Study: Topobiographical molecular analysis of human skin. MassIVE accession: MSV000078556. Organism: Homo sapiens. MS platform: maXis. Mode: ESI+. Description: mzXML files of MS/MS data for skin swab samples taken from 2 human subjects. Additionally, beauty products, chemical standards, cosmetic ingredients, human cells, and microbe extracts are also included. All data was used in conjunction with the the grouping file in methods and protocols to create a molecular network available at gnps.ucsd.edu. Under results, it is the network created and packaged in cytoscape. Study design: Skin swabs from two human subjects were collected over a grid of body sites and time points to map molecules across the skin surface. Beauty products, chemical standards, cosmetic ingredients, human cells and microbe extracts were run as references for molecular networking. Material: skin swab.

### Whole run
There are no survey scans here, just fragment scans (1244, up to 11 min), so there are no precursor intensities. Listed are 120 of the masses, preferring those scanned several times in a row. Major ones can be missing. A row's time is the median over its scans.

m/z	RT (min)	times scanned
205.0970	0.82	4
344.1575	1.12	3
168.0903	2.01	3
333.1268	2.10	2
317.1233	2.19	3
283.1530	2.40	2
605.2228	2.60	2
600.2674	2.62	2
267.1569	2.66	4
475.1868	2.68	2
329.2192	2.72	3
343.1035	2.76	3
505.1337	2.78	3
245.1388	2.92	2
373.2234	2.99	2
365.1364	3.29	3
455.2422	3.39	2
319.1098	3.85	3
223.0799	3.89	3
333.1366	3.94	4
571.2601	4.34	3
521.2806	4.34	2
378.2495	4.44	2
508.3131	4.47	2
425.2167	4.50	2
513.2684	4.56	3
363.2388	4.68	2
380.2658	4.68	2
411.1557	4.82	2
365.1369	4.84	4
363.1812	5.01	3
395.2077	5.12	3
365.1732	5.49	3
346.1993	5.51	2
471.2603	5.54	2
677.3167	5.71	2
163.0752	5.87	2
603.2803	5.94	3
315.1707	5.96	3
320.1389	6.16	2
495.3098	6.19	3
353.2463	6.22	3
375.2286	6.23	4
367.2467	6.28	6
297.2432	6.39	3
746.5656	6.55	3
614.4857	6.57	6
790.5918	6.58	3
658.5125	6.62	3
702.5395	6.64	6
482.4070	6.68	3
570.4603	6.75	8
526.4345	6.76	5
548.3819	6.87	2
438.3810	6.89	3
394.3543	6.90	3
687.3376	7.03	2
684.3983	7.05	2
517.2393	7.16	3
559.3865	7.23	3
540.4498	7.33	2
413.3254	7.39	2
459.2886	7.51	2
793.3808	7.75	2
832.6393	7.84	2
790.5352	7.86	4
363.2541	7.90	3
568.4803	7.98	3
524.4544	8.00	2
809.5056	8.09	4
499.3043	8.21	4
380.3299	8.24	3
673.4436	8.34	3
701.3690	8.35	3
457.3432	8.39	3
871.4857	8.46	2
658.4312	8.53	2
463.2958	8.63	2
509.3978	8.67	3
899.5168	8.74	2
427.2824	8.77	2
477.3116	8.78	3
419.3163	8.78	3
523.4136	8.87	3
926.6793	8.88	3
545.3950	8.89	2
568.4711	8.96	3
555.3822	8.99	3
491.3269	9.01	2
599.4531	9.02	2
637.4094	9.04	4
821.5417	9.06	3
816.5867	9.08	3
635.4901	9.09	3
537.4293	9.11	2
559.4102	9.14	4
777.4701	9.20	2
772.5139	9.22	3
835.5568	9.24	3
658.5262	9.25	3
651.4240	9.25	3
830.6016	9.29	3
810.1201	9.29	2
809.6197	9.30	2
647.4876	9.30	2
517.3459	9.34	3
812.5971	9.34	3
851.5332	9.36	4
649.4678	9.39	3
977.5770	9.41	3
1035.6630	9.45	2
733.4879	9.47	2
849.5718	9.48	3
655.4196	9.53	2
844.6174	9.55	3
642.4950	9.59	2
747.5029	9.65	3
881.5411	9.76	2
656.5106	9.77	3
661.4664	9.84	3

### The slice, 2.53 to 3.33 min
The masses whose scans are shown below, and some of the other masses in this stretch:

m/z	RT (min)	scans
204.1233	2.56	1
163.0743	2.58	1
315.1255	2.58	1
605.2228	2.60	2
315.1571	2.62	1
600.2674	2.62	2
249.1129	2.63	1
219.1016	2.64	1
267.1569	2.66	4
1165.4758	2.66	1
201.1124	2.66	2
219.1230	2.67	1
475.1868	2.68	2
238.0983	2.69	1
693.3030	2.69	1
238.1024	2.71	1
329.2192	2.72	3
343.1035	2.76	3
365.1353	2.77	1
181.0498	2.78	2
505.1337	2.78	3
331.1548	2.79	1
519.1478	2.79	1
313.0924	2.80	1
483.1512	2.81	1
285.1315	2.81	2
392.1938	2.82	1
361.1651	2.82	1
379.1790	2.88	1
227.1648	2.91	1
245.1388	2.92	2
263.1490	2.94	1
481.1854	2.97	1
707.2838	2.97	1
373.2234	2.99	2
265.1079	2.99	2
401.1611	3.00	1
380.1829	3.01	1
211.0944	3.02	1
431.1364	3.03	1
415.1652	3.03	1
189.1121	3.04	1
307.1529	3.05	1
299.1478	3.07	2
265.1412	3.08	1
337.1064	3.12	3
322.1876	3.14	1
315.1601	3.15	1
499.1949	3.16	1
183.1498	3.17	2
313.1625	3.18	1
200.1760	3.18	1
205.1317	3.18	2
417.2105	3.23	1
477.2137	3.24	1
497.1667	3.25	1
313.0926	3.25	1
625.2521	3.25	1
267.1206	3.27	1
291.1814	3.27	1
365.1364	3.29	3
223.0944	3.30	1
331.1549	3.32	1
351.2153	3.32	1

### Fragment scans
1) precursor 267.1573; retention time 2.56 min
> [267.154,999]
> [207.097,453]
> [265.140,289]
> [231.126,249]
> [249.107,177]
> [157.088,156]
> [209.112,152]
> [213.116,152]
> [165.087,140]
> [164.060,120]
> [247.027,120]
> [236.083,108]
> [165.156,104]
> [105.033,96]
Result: Tentative composition C15H23O4+. This scan alone may not settle the call. Much of the strong signal is not assigned to this ion.

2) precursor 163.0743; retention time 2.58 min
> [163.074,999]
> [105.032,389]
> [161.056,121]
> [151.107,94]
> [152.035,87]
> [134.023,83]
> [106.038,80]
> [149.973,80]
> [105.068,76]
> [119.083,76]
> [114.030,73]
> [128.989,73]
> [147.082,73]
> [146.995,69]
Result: Tentative composition C10H11O2+. This scan alone may not settle the call.

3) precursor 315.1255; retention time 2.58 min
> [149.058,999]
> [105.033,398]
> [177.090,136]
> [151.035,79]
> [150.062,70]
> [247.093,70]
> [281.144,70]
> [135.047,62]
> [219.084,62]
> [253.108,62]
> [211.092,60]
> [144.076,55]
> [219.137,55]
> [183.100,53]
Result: [M+H]+ of C18H18O5; best candidate, uncertain: Diethylene glycol dibenzoate, O=C(OCCOCCOC(=O)c1ccccc1)c1ccccc1. (p = 0.60).
Chance of each structure for C18H18O5 [M+H]+: Diethylene glycol dibenzoate, O=C(OCCOCCOC(=O)c1ccccc1)c1ccccc1 60%; something else 40%
Peaks: 247.093 C14H15O4+; 183.100 C10H15O3+; 149.058 C9H9O2+; 105.033 C7H5O+

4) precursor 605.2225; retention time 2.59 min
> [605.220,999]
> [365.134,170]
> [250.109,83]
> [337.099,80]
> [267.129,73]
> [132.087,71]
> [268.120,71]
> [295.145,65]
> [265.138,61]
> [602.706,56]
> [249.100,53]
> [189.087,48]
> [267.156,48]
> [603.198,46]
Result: Tentatively Lyoniresinol 9'-glucoside, COc1cc(C2c3c(cc(OC)c(O)c3OC)CC(CO)C2COC2OC(CO)C(O)C(O)C2O)cc(OC)c1O or a related isomer (C28H38O13, [M+Na]+). This scan alone may not settle the call. (p = 0.52).
Peaks: 605.220 precursor; 365.134 C20H22NaO5+; 265.138 C13H22NaO4+; 189.087 C10H14NaO2+

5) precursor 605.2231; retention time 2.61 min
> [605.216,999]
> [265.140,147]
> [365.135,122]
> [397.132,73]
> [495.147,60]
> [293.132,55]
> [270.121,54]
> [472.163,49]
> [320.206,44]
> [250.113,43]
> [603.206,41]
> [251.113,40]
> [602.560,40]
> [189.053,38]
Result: Tentatively Lyoniresinol 9'-glucoside, COc1cc(C2c3c(cc(OC)c(O)c3OC)CC(CO)C2COC2OC(CO)C(O)C(O)C2O)cc(OC)c1O or a related isomer (C28H38O13, [M+Na]+). This scan alone may not settle the call. (p = 0.54).
Peaks: 605.216 precursor; 365.135 C20H22NaO5+; 251.113 C10H19O7+

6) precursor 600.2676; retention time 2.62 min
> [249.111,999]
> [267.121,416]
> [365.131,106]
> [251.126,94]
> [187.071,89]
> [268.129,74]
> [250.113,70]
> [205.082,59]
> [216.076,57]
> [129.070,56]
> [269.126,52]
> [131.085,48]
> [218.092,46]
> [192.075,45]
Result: Appears at about the same time as scan 4, and the two masses fit one molecule, C28H38O13, as [M+Na]+ there and [M+NH4]+ here. Tentatively Lyoniresinol 9'-glucoside, COc1cc(C2c3c(cc(OC)c(O)c3OC)CC(CO)C2COC2OC(CO)C(O)C(O)C2O)cc(OC)c1O or a related isomer (C28H38O13, [M+NH4]+). (p = 0.54).
Peaks: 267.121 C14H19O5+; 251.126 C14H19O4+; 249.111 C14H17O4+; 131.085 C10H11+; 129.070 C10H9+

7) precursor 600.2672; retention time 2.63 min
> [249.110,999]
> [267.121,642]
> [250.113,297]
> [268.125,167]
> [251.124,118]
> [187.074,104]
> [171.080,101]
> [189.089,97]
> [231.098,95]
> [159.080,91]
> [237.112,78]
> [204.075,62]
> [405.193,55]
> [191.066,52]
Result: Comes out with scan 4, and the two masses fit one molecule, C28H38O13, as [M+Na]+ there and [M+NH4]+ here. Tentatively Lyoniresinol 9'-glucoside, COc1cc(C2c3c(cc(OC)c(O)c3OC)CC(CO)C2COC2OC(CO)C(O)C(O)C2O)cc(OC)c1O or a related isomer (C28H38O13, [M+NH4]+). (p = 0.54).
Peaks: 267.121 C14H19O5+; 251.124 C14H19O4+; 249.110 C14H17O4+; 237.112 C13H17O4+; 231.098 C14H15O3+; 189.089 C12H13O2+; 187.074 C12H11O2+; 171.080 C12H11O+; 159.080 C11H11O+

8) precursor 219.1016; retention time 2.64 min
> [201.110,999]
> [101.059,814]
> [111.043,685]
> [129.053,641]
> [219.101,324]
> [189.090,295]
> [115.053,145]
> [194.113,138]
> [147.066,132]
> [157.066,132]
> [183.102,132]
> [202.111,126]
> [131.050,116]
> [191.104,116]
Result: Tentative composition C13H15O3+. (p = 0.60).
Peaks: 219.101 precursor; 191.104 C12H15O2+; 189.090 C12H13O2+; 131.050 C9H7O+; 129.053 C6H9O3+; 115.053 C9H7+; 111.043 C6H7O2+; 101.059 C5H9O2+

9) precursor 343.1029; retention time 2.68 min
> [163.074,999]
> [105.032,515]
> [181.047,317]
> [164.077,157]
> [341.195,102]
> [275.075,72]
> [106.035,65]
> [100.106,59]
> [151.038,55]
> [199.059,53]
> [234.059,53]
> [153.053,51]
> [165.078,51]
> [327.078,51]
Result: Likely formula C15H20O10 ([M+H-H2O]+, ion C15H19O9+). This scan alone may not settle the call. (p = 0.85).
Chance of each structure: COc1cc(C(=O)OCC2OC(O)C(O)C(O)C2O)cc(OC)c1O as [M+H-H2O]+ 43%; COc1cc2cc(OC)c1OC1OC(COC2=O)C(O)C(O)C1O as [M+H]+ 4%; COc1cc(C(=O)OC2C(O)OC(CO)C(O)C2O)cc(OC)c1O as [M+H-H2O]+ 4%; COc1cc(C(=O)OCC(O)C(O)C(O)C(O)C=O)cc(OC)c1O as [M+H-H2O]+ (in silico) 3%; something else 46%
Peaks: 275.075 C11H15O8+; 199.059 C9H11O5+; 181.047 C9H9O4+; 163.074 C10H11O2+; 153.053 C8H9O3+; 151.038 C8H7O3+; 105.032 C7H5O+

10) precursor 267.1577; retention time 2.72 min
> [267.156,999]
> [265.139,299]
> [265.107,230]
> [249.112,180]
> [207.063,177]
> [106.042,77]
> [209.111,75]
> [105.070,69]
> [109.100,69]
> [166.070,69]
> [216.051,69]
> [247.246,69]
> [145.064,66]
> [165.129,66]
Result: Tentative composition C15H23O4+. This scan alone may not settle the call.

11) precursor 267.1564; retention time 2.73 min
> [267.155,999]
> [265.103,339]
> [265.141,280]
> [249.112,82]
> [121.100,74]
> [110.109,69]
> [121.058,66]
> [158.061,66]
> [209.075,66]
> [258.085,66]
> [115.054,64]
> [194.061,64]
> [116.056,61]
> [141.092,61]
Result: Tentative composition C15H23O4+. This scan alone may not settle the call.

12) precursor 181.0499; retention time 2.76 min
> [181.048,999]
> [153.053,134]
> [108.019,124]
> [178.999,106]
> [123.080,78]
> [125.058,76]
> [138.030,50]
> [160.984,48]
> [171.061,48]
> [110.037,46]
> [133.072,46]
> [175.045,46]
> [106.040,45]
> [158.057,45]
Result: Tentative composition C9H9O4+.

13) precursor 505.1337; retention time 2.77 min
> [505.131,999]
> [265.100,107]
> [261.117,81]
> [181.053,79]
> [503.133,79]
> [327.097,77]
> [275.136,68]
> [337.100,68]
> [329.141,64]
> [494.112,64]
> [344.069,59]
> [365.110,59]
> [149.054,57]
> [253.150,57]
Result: Tentative composition C22H26NaO12+. Another ion of the same compound would help confirm this.

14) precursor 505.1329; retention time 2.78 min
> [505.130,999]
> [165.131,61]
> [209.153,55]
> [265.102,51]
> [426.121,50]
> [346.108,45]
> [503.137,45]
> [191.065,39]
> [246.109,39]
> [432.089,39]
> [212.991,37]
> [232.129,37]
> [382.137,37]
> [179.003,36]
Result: Tentative composition C22H26NaO12+. Another ion of the same compound would help confirm this.

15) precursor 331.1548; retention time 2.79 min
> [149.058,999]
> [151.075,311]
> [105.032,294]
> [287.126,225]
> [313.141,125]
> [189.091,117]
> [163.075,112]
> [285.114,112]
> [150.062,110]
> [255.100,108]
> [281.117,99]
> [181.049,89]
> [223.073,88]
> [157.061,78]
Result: Likely formula C19H22O5 ([M+H]+, ion C19H23O5+). (p = 0.80).
Peaks: 313.141 C19H21O4+; 287.126 C17H19O4+; 285.114 C17H17O4+; 281.117 C18H17O3+; 255.100 C16H15O3+; 189.091 C12H13O2+; 181.049 C9H9O4+; 163.075 C10H11O2+; 151.075 C9H11O2+; 149.058 C9H9O2+; 105.032 C7H5O+

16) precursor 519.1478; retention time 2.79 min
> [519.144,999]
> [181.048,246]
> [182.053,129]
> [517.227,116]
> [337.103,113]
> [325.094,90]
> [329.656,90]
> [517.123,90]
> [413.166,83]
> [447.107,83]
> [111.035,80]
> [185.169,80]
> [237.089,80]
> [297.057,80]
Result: Tentative composition C23H28NaO12+. Another ion of the same compound would help confirm this.

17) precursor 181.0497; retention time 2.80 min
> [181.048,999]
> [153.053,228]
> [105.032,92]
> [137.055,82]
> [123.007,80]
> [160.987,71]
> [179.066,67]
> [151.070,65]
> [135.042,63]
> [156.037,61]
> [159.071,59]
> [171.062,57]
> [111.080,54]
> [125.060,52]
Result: Tentative composition C9H9O4+.

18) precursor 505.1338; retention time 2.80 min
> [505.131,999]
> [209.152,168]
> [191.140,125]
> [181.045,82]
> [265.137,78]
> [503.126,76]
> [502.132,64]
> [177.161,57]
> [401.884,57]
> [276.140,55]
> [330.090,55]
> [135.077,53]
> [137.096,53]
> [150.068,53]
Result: Tentative composition C22H26NaO12+. Another ion of the same compound would help confirm this. (p = 0.72).
Peaks: 191.140 C11H20NaO+; 181.045 C7H10NaO4+; 137.096 C9H13O+; 135.077 C7H12NaO+

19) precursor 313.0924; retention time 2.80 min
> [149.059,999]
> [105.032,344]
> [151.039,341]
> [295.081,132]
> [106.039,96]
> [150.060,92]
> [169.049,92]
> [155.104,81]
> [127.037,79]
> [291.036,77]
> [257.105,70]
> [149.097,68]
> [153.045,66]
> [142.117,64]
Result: Tentative composition C14H17O8+. This scan alone may not settle the call. (p = 0.77).
Peaks: 295.081 C14H15O7+; 169.049 C8H9O4+; 151.039 C8H7O3+; 149.059 C9H9O2+; 127.037 C6H7O3+; 105.032 C7H5O+

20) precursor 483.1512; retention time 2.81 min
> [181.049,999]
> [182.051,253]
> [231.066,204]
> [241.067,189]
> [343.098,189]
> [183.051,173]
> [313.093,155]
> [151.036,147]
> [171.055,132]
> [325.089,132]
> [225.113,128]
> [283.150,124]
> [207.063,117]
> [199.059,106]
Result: Likely formula C22H26O12 ([M+H]+, ion C22H27O12+). (p = 0.88). Likely class: Tannins. This scan alone may not settle the call.
Chance of each structure for C22H26O12 [M+H]+: 4-Hydroxy-2-methoxyphenol 1-O-(6-O-syringoyl)glucoside, COc1cc(O)ccc1OC1OC(COC(=O)c2cc(OC)c(O)c(OC)c2)C(O)C(O)C1O 17%; COc1cc(OC2OC(COC(=O)c3cc(OC)c(O)c(OC)c3)C(O)C(O)C2O)ccc1O 15%; something else 68%
Peaks: 343.098 C15H19O9+; 325.089 C15H17O8+; 313.093 C14H17O8+; 283.150 C15H23O5+; 241.067 C11H13O6+; 231.066 C13H11O4+; 225.113 C12H17O4+; 207.063 C11H11O4+; 199.059 C9H11O5+; 181.049 C9H9O4+; 151.036 C8H7O3+

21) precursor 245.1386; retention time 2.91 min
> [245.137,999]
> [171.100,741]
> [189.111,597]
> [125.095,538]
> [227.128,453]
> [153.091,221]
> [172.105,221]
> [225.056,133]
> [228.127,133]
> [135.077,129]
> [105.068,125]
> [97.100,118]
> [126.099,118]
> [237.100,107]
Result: Tentative composition C12H21O5+. (p = 0.81).
Peaks: 245.137 precursor; 227.128 C12H19O4+; 189.111 C9H17O4+; 171.100 C9H15O3+; 153.091 C9H13O2+; 125.095 C8H13O+; 105.068 C8H9+; 97.100 C7H13+

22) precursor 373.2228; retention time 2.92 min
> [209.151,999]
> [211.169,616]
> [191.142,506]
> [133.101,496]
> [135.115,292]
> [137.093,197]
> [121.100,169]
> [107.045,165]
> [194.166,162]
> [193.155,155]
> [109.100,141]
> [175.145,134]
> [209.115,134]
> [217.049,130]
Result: Likely formula C19H32O7 ([M+H]+, ion C19H33O7+). (p = 0.84).
Chance of each structure for C19H32O7 [M+H]+: CC1=CC(=O)CC(C)(C)C1CCC(C)OC1OC(CO)C(O)C(O)C1O 21%; Megastigm-5-en-4-one 9-glucoside, CC1=C(CCC(C)OC2OC(CO)C(O)C(O)C2O)C(C)(C)CCC1=O 3%; something else 76%
Peaks: 211.169 C13H23O2+; 209.151 C13H21O2+; 209.115 C12H17O3+; 191.142 C13H19O+; 137.093 C9H13O+; 135.115 C10H15+; 133.101 C10H13+; 121.100 C9H13+; 109.100 C8H13+

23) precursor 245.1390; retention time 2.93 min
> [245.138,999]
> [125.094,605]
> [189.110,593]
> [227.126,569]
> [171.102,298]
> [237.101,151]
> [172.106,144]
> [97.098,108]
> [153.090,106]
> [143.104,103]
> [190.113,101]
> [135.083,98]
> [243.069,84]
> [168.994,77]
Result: Composition C12H21O5+; not identified further. (p = 0.96).
Peaks: 245.138 precursor; 227.126 C12H19O4+; 189.110 C9H17O4+; 171.102 C9H15O3+; 153.090 C9H13O2+; 125.094 C8H13O+

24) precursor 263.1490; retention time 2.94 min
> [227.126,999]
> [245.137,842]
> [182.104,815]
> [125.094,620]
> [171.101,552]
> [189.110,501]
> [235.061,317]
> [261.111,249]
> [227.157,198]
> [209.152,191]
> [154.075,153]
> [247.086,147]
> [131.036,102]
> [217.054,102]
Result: A weak lead: MG 9:1;O2, C12H22O6, [M+H]+. (p = 0.52).
Peaks: 245.137 C12H21O5+; 227.126 C12H19O4+; 189.110 C9H17O4+; 171.101 C9H15O3+; 125.094 C8H13O+

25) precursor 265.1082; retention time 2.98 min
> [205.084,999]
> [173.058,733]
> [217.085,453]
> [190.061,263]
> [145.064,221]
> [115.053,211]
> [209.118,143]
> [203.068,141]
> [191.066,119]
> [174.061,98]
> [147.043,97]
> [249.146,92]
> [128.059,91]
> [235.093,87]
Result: Reads as metal adduct ion. (p = 0.55)

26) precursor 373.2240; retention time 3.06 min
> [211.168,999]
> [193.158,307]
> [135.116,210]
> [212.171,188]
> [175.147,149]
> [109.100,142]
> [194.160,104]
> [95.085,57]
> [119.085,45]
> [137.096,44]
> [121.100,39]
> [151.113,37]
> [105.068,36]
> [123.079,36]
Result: Tentatively CC1=C(CCC(C)OC2OC(CO)C(O)C(O)C2O)C(C)(C)CC(=O)C1 or a related isomer (C19H32O7, [M+H]+). (p = 0.55).
Peaks: 211.168 C13H23O2+; 193.158 C13H21O+; 175.147 C13H19+; 137.096 C9H13O+; 135.116 C10H15+; 119.085 C9H11+; 109.100 C8H13+; 95.085 C7H11+

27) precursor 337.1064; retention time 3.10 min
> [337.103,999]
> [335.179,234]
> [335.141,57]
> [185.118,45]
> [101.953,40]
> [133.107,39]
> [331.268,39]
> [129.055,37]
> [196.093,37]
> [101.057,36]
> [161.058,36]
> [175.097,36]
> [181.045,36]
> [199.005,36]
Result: Tentative composition C18H18NaO5+. Another ion of the same compound would help confirm this.

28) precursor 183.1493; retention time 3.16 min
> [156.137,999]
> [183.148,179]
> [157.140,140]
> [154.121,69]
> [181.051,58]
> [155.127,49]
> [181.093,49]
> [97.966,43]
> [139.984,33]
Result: Likely formula C10H18N2O ([M+H]+, ion C10H19N2O+). This scan alone may not settle the call. (p = 0.84).
Peaks: 183.148 precursor; 156.137 C9H18NO+; 154.121 C9H16NO+

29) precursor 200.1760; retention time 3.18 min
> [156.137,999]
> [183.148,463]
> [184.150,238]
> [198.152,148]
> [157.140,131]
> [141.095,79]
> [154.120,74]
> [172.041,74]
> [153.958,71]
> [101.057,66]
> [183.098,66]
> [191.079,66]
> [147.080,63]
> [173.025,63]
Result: Comes out with scan 28, and the two masses fit one molecule, C10H18N2O, as [M+H]+ there and [M+NH4]+ here. That would make the ion C10H22N3O+.
Peaks: 183.148 C10H19N2O+; 156.137 C9H18NO+; 154.120 C9H16NO+

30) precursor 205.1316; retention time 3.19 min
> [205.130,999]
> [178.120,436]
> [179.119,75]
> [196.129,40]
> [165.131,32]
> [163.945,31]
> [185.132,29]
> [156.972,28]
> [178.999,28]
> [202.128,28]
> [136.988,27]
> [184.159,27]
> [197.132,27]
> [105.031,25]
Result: Comes out with scan 28, and the two masses fit one molecule, C10H18N2O, as [M+H]+ there and [M+Na]+ here. So this ion is probably C10H18N2NaO+.
Peaks: 205.130 precursor; 178.120 C9H17NNaO+; 105.031 C5H6NaO+

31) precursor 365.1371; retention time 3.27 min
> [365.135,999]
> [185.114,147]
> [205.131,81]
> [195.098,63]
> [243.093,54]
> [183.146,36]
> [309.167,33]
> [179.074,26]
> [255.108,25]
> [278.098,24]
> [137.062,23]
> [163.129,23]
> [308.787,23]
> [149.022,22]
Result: Tentative composition C20H22NaO5+. Another ion of the same compound would help confirm this.

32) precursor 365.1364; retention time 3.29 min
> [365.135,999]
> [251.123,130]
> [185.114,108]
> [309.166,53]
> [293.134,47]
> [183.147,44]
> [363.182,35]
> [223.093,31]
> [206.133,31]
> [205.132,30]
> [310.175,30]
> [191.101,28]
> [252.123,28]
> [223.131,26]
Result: Composition C20H22NaO5+; not identified further. Another ion of the same compound would help confirm this.

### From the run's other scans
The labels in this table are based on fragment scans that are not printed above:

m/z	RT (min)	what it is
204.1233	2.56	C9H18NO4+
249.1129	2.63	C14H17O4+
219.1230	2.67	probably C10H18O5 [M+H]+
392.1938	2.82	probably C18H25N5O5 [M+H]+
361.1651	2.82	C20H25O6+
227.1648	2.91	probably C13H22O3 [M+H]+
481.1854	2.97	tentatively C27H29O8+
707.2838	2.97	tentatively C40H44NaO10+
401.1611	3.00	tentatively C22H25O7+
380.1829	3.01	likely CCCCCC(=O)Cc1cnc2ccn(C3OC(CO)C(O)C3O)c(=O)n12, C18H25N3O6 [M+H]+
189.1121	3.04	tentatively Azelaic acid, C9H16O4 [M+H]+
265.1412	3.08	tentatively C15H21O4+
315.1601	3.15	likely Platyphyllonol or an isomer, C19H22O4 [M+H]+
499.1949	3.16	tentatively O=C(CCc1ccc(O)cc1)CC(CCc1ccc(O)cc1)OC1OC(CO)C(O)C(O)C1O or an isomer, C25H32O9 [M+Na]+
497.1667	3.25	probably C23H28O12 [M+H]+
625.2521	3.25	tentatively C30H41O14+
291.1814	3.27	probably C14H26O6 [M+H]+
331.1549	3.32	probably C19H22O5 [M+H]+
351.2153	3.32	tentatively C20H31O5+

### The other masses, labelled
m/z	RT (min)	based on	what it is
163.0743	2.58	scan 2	tentatively C10H11O2+
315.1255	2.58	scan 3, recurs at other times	tentatively Diethylene glycol dibenzoate, C18H18O5 [M+H]+, usually a lab contaminant (perhaps background, or a peak's tail)
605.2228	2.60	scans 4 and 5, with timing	probably [M+Na]+ of the molecule that gives 600.2674 (tentatively Lyoniresinol 9'-glucoside or an isomer)
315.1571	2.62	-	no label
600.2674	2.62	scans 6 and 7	tentatively Lyoniresinol 9'-glucoside or an isomer, C28H38O13 [M+NH4]+
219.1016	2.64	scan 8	tentatively C13H15O3+
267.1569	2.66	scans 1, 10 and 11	tentatively C15H23O4+ (the spectrum may be mixed)
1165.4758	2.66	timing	probably [2M+H]+ of the molecule that gives 600.2674 (tentatively Lyoniresinol 9'-glucoside or an isomer)
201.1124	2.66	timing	probably [M+H-H2O]+ of the molecule that gives 219.1230 (C10H18O5)
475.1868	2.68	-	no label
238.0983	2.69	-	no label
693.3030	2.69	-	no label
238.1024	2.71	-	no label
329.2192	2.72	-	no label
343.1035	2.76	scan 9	probably C15H20O10 [M+H-H2O]+
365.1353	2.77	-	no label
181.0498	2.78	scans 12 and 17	tentatively C9H9O4+
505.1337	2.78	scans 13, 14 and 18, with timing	probably [M+Na]+ of the molecule that gives 483.1512 (C22H26O12)
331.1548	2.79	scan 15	probably C19H22O5 [M+H]+
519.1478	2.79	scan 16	tentatively C23H28NaO12+
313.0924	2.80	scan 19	tentatively C14H17O8+
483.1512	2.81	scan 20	probably C22H26O12 [M+H]+
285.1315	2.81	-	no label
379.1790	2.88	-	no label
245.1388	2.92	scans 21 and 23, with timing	probably [M+H-H2O]+ of the molecule that gives 263.1490 (tentatively MG 9:1;O2)
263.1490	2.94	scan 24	tentatively MG 9:1;O2, C12H22O6 [M+H]+
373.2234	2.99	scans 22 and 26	tentatively CC1=C(CCC(C)OC2OC(CO)C(O)C(O)C2O)C(C)(C)CC(=O)C1 or an isomer, C19H32O7 [M+H]+
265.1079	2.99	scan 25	probably a metal adduct ion
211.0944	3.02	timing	probably [M+Na]+ of the molecule that gives 189.1121 (tentatively Azelaic acid)
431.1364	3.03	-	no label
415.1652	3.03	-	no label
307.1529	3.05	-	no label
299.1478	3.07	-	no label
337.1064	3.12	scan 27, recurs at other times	tentatively C18H18NaO5+ (perhaps background, or a peak's tail)
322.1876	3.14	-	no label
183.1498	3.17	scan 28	probably C10H18N2O [M+H]+
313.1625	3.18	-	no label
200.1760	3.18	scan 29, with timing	probably [M+NH4]+ of the molecule that gives 183.1498 (C10H18N2O)
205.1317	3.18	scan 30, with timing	probably [M+Na]+ of the molecule that gives 183.1498 (C10H18N2O)
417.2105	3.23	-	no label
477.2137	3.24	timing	probably [M+H]+ of the molecule that gives 499.1949 (C25H32O9)
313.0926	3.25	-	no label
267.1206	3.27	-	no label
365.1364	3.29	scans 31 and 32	tentatively C20H22NaO5+
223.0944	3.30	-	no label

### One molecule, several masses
- At 2.62 min, 3 masses probably come from one molecule, tentatively Lyoniresinol 9'-glucoside or an isomer (C28H38O13): 600.2674 [M+NH4]+, 605.2228 [M+Na]+ and 1165.4758 [2M+H]+.
- At 2.67 min, 2 masses probably come from one molecule, C10H18O5: 219.1230 [M+H]+ and 201.1124 [M+H-H2O]+.
- At 2.81 min, 2 masses probably come from one molecule, C22H26O12: 483.1512 [M+H]+ and 505.1337 [M+Na]+.
- At 2.94 min, 2 masses probably come from one molecule, tentatively MG 9:1;O2 (C12H22O6): 263.1490 [M+H]+ and 245.1388 [M+H-H2O]+.
- At 3.04 min, 2 masses probably come from one molecule, tentatively Azelaic acid (C9H16O4): 189.1121 [M+H]+ and 211.0944 [M+Na]+.
- At 3.16 min, 2 masses probably come from one molecule, tentatively O=C(CCc1ccc(O)cc1)CC(CCc1ccc(O)cc1)OC1OC(CO)C(O)C(O)C1O or an isomer (C25H32O9): 499.1949 [M+Na]+ and 477.2137 [M+H]+.
- At 3.17 min, 3 masses probably come from one molecule, C10H18N2O: 183.1498 [M+H]+, 205.1317 [M+Na]+ and 200.1760 [M+NH4]+.